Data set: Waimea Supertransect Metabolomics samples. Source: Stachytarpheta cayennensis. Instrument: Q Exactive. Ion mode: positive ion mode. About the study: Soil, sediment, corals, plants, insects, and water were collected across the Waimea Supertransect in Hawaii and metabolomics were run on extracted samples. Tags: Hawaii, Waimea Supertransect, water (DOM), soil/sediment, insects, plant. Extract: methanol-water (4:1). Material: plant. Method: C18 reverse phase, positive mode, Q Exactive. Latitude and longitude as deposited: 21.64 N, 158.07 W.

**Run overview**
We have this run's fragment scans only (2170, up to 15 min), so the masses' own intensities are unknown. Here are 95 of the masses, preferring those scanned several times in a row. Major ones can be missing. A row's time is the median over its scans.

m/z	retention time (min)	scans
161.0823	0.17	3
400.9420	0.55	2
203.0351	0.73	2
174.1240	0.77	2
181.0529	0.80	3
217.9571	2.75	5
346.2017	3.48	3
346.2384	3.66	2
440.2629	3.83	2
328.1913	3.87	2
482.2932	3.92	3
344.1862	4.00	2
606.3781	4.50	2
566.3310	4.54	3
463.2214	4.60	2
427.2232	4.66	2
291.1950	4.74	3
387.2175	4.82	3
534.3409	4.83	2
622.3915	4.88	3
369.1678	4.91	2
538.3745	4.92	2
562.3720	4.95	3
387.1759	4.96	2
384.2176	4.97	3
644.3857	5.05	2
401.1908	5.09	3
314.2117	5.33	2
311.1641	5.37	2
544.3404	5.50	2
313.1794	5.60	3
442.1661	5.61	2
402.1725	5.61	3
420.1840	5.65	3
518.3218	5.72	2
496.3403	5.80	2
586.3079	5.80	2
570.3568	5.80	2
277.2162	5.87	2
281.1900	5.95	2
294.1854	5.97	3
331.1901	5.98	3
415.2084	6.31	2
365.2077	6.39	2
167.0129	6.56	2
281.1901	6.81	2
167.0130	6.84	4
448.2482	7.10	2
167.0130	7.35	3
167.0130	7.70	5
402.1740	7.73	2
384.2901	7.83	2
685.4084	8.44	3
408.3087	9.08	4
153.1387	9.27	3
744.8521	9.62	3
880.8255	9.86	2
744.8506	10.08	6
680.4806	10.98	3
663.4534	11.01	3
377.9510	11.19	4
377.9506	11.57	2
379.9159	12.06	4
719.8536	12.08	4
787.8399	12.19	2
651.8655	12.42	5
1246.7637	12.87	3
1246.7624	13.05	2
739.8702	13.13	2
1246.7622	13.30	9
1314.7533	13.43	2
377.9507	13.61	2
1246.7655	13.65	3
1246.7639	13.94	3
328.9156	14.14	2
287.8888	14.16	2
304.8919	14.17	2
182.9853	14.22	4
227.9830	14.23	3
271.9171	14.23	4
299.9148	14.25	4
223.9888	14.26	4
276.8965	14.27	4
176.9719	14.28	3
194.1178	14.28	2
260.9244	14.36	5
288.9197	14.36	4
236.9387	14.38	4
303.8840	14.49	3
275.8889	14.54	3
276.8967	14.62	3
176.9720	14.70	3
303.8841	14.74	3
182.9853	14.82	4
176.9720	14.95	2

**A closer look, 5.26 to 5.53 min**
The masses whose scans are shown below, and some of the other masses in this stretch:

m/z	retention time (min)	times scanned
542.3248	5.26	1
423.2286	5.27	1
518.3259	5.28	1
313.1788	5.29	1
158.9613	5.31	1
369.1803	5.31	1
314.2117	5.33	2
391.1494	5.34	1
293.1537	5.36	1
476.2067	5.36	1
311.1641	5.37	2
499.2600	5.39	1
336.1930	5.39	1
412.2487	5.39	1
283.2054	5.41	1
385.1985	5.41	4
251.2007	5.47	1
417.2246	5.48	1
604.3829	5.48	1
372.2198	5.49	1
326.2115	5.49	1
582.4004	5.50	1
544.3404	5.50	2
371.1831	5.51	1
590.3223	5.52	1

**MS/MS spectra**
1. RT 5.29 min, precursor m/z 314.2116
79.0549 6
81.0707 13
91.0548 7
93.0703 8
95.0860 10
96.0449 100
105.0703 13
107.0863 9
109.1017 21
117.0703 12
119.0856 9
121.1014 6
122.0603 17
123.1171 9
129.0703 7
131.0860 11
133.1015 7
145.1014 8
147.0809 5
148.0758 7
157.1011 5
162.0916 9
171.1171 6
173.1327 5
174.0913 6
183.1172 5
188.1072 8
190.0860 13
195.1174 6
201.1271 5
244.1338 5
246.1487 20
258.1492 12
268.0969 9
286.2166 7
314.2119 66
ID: The ion is C20H28NO2+.
Peaks: 79.0549 C6H7+; 81.0707 C6H9+; 91.0548 C7H7+; 93.0703 C7H9+; 95.0860 C7H11+; 96.0449 C5H6NO+; 105.0703 C8H9+; 107.0863 C8H11+; 109.1017 C8H13+; 117.0703 C9H9+; 119.0856 C9H11+; 121.1014 C9H13+; 122.0603 C7H8NO+; 123.1171 C9H15+; 129.0703 C10H9+; 131.0860 C10H11+; 133.1015 C10H13+; 145.1014 C11H13+; 147.0809 C10H11O+; 148.0758 C9H10NO+; 157.1011 C12H13+; 162.0916 C10H12NO+; 171.1171 C13H15+; 173.1327 C13H17+; 174.0913 C11H12NO+; 183.1172 C14H15+; 188.1072 C12H14NO+; 190.0860 C11H12NO2+; 195.1174 C15H15+; 201.1271 C14H17O+; 244.1338 C15H18NO2+ (C5H10 lost); 246.1487 C15H20NO2+ (C5H8 lost); 258.1492 C16H20NO2+ (C4H8 lost); 286.2166 C19H28NO+ (CO lost); 314.2119 precursor

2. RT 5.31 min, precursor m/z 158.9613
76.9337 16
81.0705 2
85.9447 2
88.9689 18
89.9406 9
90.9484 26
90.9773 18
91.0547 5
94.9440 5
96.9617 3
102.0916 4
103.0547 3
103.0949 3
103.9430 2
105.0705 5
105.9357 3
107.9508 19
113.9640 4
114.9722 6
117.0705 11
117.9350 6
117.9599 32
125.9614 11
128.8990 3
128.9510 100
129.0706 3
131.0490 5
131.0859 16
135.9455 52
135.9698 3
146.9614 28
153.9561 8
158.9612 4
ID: Likely salt cluster ion.

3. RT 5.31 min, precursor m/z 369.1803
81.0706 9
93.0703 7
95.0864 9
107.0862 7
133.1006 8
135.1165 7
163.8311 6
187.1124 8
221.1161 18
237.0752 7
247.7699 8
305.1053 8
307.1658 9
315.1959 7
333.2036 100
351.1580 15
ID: Likely formula C18H31ClO4 ([M+Na]+, ion C18H31ClNaO4+).
Peaks: 81.0706 C6H9+; 93.0703 C7H9+; 95.0864 C7H11+; 107.0862 C8H11+; 135.1165 C10H15+; 187.1124 C13H15O+; 221.1161 C11H18NaO3+; 333.2036 C18H30NaO4+ (HCl lost)

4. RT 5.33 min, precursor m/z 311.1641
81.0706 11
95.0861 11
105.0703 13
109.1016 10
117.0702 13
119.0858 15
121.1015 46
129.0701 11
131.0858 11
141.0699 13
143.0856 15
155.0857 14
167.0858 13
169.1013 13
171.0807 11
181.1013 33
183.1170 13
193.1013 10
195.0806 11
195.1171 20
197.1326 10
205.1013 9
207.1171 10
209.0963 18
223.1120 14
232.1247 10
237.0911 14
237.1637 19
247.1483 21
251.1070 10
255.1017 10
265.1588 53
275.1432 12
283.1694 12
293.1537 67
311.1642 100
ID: The ion is C20H23O3+.
Peaks: 81.0706 C6H9+; 95.0861 C7H11+; 105.0703 C8H9+; 109.1016 C8H13+; 117.0702 C9H9+; 119.0858 C9H11+; 121.1015 C9H13+; 129.0701 C10H9+; 131.0858 C10H11+; 141.0699 C11H9+; 143.0856 C11H11+; 155.0857 C12H11+; 167.0858 C13H11+; 169.1013 C13H13+; 171.0807 C12H11O+; 181.1013 C14H13+; 183.1170 C14H15+; 193.1013 C15H13+; 195.0806 C14H11O+; 195.1171 C15H15+; 197.1326 C15H17+; 205.1013 C16H13+; 207.1171 C16H15+; 209.0963 C15H13O+; 223.1120 C16H15O+ (C4H8O2 lost); 232.1247 C18H16+•; 237.0911 C16H13O2+ (C4H10O lost); 237.1637 C18H21+ (C2H2O3 lost); 247.1483 C19H19+ (CH2O2 + H2O lost); 251.1070 C17H15O2+ (C3H8O lost); 255.1017 C16H15O3+ (C4H8 lost); 265.1588 C19H21O+ (CH2O2 lost); 275.1432 C20H19O+ (2 H2O lost); 283.1694 C19H23O2+ (CO lost); 293.1537 C20H21O2+ (H2O lost); 311.1642 precursor

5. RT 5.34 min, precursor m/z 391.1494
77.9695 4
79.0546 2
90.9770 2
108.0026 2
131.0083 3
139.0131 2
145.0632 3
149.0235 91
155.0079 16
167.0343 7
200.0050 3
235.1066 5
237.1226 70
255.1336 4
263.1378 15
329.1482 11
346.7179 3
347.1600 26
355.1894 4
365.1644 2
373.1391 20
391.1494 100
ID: Losses from the precursor: H2O to 373.1391, CO2 to 347.1600.

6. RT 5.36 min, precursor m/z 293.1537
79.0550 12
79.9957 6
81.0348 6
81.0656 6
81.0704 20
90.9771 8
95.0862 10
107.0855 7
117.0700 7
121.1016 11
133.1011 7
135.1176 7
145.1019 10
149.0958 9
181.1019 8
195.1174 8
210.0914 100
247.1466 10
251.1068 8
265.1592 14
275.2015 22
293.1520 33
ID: The ion is C20H21O2+. This scan alone may not settle the call.

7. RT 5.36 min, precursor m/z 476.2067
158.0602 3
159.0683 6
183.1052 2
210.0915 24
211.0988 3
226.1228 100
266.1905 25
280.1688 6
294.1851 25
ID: Tentative composition C28H30NO6+.
Peaks: 210.0915 C14H12NO+; 226.1228 C15H16NO+; 266.1905 C19H24N+; 294.1851 C20H24NO+

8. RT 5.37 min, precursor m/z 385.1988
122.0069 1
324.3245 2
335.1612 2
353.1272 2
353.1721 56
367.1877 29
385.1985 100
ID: Tentative composition C21H30NaO5+. This scan alone may not settle the call.
Peaks: 353.1721 C20H26NaO4+ (CH4O lost); 367.1877 C21H28NaO4+ (H2O lost); 385.1985 precursor

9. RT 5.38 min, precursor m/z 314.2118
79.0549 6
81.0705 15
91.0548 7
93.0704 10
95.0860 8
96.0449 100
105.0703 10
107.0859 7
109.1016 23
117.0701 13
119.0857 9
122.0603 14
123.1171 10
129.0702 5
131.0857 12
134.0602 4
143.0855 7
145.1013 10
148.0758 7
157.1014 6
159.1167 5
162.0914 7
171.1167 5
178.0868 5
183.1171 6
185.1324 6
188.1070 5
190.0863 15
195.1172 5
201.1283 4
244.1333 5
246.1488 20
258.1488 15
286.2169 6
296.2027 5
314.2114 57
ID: The ion is C20H28NO2+.
Peaks: 79.0549 C6H7+; 81.0705 C6H9+; 91.0548 C7H7+; 93.0704 C7H9+; 95.0860 C7H11+; 96.0449 C5H6NO+; 105.0703 C8H9+; 107.0859 C8H11+; 109.1016 C8H13+; 117.0701 C9H9+; 119.0857 C9H11+; 122.0603 C7H8NO+; 123.1171 C9H15+; 129.0702 C10H9+; 131.0857 C10H11+; 134.0602 C8H8NO+; 143.0855 C11H11+; 145.1013 C11H13+; 148.0758 C9H10NO+; 157.1014 C12H13+; 159.1167 C12H15+; 162.0914 C10H12NO+; 171.1167 C13H15+; 178.0868 C10H12NO2+; 183.1171 C14H15+; 185.1324 C14H17+; 188.1070 C12H14NO+; 190.0863 C11H12NO2+; 195.1172 C15H15+; 201.1283 C14H17O+; 244.1333 C15H18NO2+ (C5H10 lost); 246.1488 C15H20NO2+ (C5H8 lost); 258.1488 C16H20NO2+ (C4H8 lost); 286.2169 C19H28NO+ (CO lost); 296.2027 C20H26NO+ (H2O lost); 314.2114 precursor

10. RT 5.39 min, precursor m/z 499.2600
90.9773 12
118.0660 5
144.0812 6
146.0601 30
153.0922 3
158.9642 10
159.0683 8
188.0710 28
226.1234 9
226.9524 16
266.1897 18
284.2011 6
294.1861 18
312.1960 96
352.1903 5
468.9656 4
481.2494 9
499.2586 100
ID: Tentative formulas, best first: C31H35N2O4+, score 0.76. The first would be C31H34N2O4 as [M+H]+. If C31H35N2O4+: peaks explained: 481.2494 C31H33N2O3+, 352.1903 C22H26NO3+, 312.1960 C20H26NO2+, 294.1861 C20H24NO+, 284.2011 C19H26NO+, 226.1234 C15H16NO+, 188.0710 C11H10NO2+, 146.0601 C9H8NO+, 144.0812 C10H10N+, 118.0660 C8H8N+.

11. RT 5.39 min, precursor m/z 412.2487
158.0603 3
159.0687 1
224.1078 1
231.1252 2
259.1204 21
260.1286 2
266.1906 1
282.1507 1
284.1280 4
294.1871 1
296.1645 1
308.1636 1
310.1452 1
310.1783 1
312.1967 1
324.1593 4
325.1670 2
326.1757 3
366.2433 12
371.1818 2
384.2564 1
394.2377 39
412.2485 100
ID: The ion is C25H34NO4+.
Candidates for C25H33NO4 [M+H]+, with the chance of each: CCCCCC(O)C=CC1c2cc(CCCC(=O)O)n(-c3ccccc3)c2CC1O, p=0.21; not listed, p=0.79
Peaks: 158.0603 C10H8NO+; 259.1204 C15H17NO3+•; 260.1286 C15H18NO3+; 284.1280 C17H18NO3+; 324.1593 C20H22NO3+ (C5H12O lost); 326.1757 C20H24NO3+ (C5H10O lost); 366.2433 C24H32NO2+ (CH2O2 lost); 394.2377 C25H32NO3+ (H2O lost); 412.2485 precursor

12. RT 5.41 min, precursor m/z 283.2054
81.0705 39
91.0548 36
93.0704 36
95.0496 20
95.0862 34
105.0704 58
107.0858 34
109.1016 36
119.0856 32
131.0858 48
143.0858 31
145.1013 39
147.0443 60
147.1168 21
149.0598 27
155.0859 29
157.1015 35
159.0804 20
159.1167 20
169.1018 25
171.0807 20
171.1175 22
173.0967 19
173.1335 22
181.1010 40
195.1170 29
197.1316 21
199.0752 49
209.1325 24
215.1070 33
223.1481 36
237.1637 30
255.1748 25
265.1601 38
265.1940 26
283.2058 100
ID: The ion is C20H27O+.
Peaks: 81.0705 C6H9+; 91.0548 C7H7+; 93.0704 C7H9+; 95.0496 C6H7O+; 95.0862 C7H11+; 105.0704 C8H9+; 107.0858 C8H11+; 109.1016 C8H13+; 119.0856 C9H11+; 131.0858 C10H11+; 143.0858 C11H11+; 145.1013 C11H13+; 147.1168 C11H15+; 155.0859 C12H11+; 157.1015 C12H13+; 159.0804 C11H11O+; 159.1167 C12H15+; 169.1018 C13H13+; 171.0807 C12H11O+; 171.1175 C13H15+; 173.0967 C12H13O+; 173.1335 C13H17+; 181.1010 C14H13+; 195.1170 C15H15+ (C5H12O lost); 209.1325 C16H17+ (C4H10O lost); 223.1481 C17H19+ (C3H8O lost); 237.1637 C18H21+ (C2H6O lost); 255.1748 C18H23O+ (C2H4 lost); 283.2058 precursor

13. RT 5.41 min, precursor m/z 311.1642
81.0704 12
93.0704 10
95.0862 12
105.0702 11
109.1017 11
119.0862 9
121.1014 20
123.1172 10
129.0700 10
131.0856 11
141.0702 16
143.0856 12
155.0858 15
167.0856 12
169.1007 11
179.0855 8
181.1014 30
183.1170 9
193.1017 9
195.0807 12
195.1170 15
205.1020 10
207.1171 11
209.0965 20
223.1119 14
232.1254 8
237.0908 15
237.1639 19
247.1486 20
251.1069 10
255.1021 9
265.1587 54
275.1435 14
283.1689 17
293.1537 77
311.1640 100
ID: The ion is C20H23O3+.
Peaks: 81.0704 C6H9+; 93.0704 C7H9+; 95.0862 C7H11+; 105.0702 C8H9+; 109.1017 C8H13+; 119.0862 C9H11+; 121.1014 C9H13+; 123.1172 C9H15+; 129.0700 C10H9+; 131.0856 C10H11+; 141.0702 C11H9+; 143.0856 C11H11+; 155.0858 C12H11+; 167.0856 C13H11+; 179.0855 C14H11+; 181.1014 C14H13+; 183.1170 C14H15+; 193.1017 C15H13+; 195.0807 C14H11O+; 195.1170 C15H15+; 205.1020 C16H13+; 207.1171 C16H15+; 209.0965 C15H13O+; 223.1119 C16H15O+ (C4H8O2 lost); 232.1254 C18H16+•; 237.0908 C16H13O2+ (C4H10O lost); 237.1639 C18H21+ (C2H2O3 lost); 247.1486 C19H19+ (CH2O2 + H2O lost); 251.1069 C17H15O2+ (C3H8O lost); 255.1021 C16H15O3+ (C4H8 lost); 265.1587 C19H21O+ (CH2O2 lost); 275.1435 C20H19O+ (2 H2O lost); 283.1689 C19H23O2+ (CO lost); 293.1537 C20H21O2+ (H2O lost); 311.1640 precursor

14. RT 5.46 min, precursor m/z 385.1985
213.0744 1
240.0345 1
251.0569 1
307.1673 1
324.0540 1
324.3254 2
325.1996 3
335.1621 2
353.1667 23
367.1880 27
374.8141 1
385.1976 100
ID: Tentative composition C21H30NaO5+. This scan alone may not settle the call.
Peaks: 213.0744 C8H14NaO5+; 307.1673 C19H24NaO2+ (C2H6O3 lost); 367.1880 C21H28NaO4+ (H2O lost); 385.1976 precursor

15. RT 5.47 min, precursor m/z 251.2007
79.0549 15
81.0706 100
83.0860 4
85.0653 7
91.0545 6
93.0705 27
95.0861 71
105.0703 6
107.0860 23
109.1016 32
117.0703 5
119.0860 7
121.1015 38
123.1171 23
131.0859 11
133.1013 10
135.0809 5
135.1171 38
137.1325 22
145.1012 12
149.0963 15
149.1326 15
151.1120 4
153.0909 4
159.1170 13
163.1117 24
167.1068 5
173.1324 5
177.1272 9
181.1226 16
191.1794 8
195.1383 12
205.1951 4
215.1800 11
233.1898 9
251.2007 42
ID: The ion is C16H27O2+.
Peaks: 79.0549 C6H7+; 81.0706 C6H9+; 83.0860 C6H11+; 85.0653 C5H9O+; 91.0545 C7H7+; 93.0705 C7H9+; 95.0861 C7H11+; 105.0703 C8H9+; 107.0860 C8H11+; 109.1016 C8H13+; 117.0703 C9H9+; 119.0860 C9H11+; 121.1015 C9H13+; 123.1171 C9H15+; 131.0859 C10H11+; 133.1013 C10H13+; 135.0809 C9H11O+; 135.1171 C10H15+; 137.1325 C10H17+; 149.0963 C10H13O+; 149.1326 C11H17+; 163.1117 C11H15O+ (C5H12O lost); 167.1068 C10H15O2+ (C6H12 lost); 173.1324 C13H17+; 177.1272 C12H17O+ (C4H10O lost); 181.1226 C11H17O2+ (C5H10 lost); 191.1794 C14H23+ (C2H4O2 lost); 195.1383 C12H19O2+ (C4H8 lost); 205.1951 C15H25+ (CH2O2 lost); 215.1800 C16H23+ (2 H2O lost); 233.1898 C16H25O+ (H2O lost); 251.2007 precursor

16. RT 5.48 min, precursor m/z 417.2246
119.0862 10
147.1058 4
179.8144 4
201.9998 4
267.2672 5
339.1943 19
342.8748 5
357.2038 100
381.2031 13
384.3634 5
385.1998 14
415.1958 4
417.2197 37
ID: Tentative formulas, best first: C22H34NaO6+, score 0.13. Losses from the precursor: CH4O to 385.1998, 2 H2O to 381.2031, C2H4O2 to 357.2038. Small ions: 119.0862 C9H11+.

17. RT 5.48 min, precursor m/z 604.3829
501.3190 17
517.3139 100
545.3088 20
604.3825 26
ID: Tentative composition C32H55NNaO8+. This ion alone may not settle the call.
Peaks: 501.3190 C28H46NaO6+; 517.3139 C28H46NaO7+ (C4H9NO lost); 545.3088 C29H46NaO8+ (C3H9N lost); 604.3825 precursor

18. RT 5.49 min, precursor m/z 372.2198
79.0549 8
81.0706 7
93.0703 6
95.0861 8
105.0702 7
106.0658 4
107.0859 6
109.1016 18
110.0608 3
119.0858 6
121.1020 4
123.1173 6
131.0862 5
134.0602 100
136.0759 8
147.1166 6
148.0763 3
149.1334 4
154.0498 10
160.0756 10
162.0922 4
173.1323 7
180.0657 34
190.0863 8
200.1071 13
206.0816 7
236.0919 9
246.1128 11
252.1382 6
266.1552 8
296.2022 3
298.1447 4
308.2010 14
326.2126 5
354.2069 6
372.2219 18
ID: Tentative formulas, best first: C19H34NO4S+, score 0.61. The first would be C19H33NO4S as [M+H]+. If C19H34NO4S+: fragment formulas: 200.1071 C13H14NO+, 190.0863 C11H12NO2+, 180.0657 C9H10NO3+, 173.1323 C13H17+, 162.0922 C10H12NO+, 160.0756 C10H10NO+, 154.0498 C7H8NO3+, 147.1166 C11H15+, 136.0759 C8H10NO+, 134.0602 C8H8NO+, 131.0862 C10H11+, 123.1173 C9H15+, 121.1020 C9H13+, 119.0858 C9H11+, 109.1016 C8H13+, 107.0859 C8H11+, 105.0702 C8H9+, 95.0861 C7H11+, 93.0703 C7H9+, 81.0706 C6H9+, 79.0549 C6H7+.

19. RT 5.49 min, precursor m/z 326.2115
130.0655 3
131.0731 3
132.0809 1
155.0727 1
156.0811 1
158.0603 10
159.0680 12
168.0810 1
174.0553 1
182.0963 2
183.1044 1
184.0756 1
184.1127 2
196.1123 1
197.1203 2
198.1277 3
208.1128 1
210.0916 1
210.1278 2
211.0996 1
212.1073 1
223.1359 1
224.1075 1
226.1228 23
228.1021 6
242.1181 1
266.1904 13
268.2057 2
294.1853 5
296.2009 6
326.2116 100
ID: The ion is C21H28NO2+.
Candidates for C21H27NO2 [M+H]+, with the chance of each: C=CC(C)(C)c1c(C=O)c2cc(CC=C(C)C)ccc2n1COC, p=0.19; not listed, p=0.81
Peaks: 130.0655 C9H8N+; 131.0731 C9H9N+•; 132.0809 C9H10N+; 158.0603 C10H8NO+; 159.0680 C10H9NO+•; 182.0963 C13H12N+; 184.1127 C13H14N+; 198.1277 C14H16N+; 210.0916 C14H12NO+; 210.1278 C15H16N+; 226.1228 C15H16NO+; 228.1021 C14H14NO2+ (C7H14 lost); 242.1181 C15H16NO2+ (C6H12 lost); 266.1904 C19H24N+ (C2H4O2 lost); 268.2057 C19H26N+ (C2H2O2 lost); 294.1853 C20H24NO+ (CH4O lost); 296.2009 C20H26NO+ (CH2O lost); 326.2116 precursor

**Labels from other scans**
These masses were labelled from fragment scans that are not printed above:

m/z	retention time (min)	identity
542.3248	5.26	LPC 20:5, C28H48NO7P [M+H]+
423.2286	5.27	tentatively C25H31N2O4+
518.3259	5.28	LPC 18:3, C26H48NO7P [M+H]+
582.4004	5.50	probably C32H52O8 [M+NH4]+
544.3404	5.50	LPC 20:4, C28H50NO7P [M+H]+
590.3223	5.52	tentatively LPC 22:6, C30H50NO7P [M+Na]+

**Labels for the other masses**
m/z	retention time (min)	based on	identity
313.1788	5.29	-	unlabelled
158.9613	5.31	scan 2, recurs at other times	probably a salt cluster ion (perhaps background, or a peak's tail)
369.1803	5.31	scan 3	probably C18H31ClO4 [M+Na]+
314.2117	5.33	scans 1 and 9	C20H28NO2+
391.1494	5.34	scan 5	unlabelled
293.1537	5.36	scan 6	probably C20H21O2+
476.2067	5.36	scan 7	tentatively C28H30NO6+
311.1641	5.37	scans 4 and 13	C20H23O3+
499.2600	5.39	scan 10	unlabelled
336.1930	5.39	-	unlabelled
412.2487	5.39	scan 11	C25H34NO4+
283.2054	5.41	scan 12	C20H27O+
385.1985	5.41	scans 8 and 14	tentatively C21H30NaO5+
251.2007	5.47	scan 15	C16H27O2+
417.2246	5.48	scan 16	unlabelled
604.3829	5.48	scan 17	tentatively C32H55NNaO8+
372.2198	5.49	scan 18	unlabelled
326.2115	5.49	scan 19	C21H28NO2+
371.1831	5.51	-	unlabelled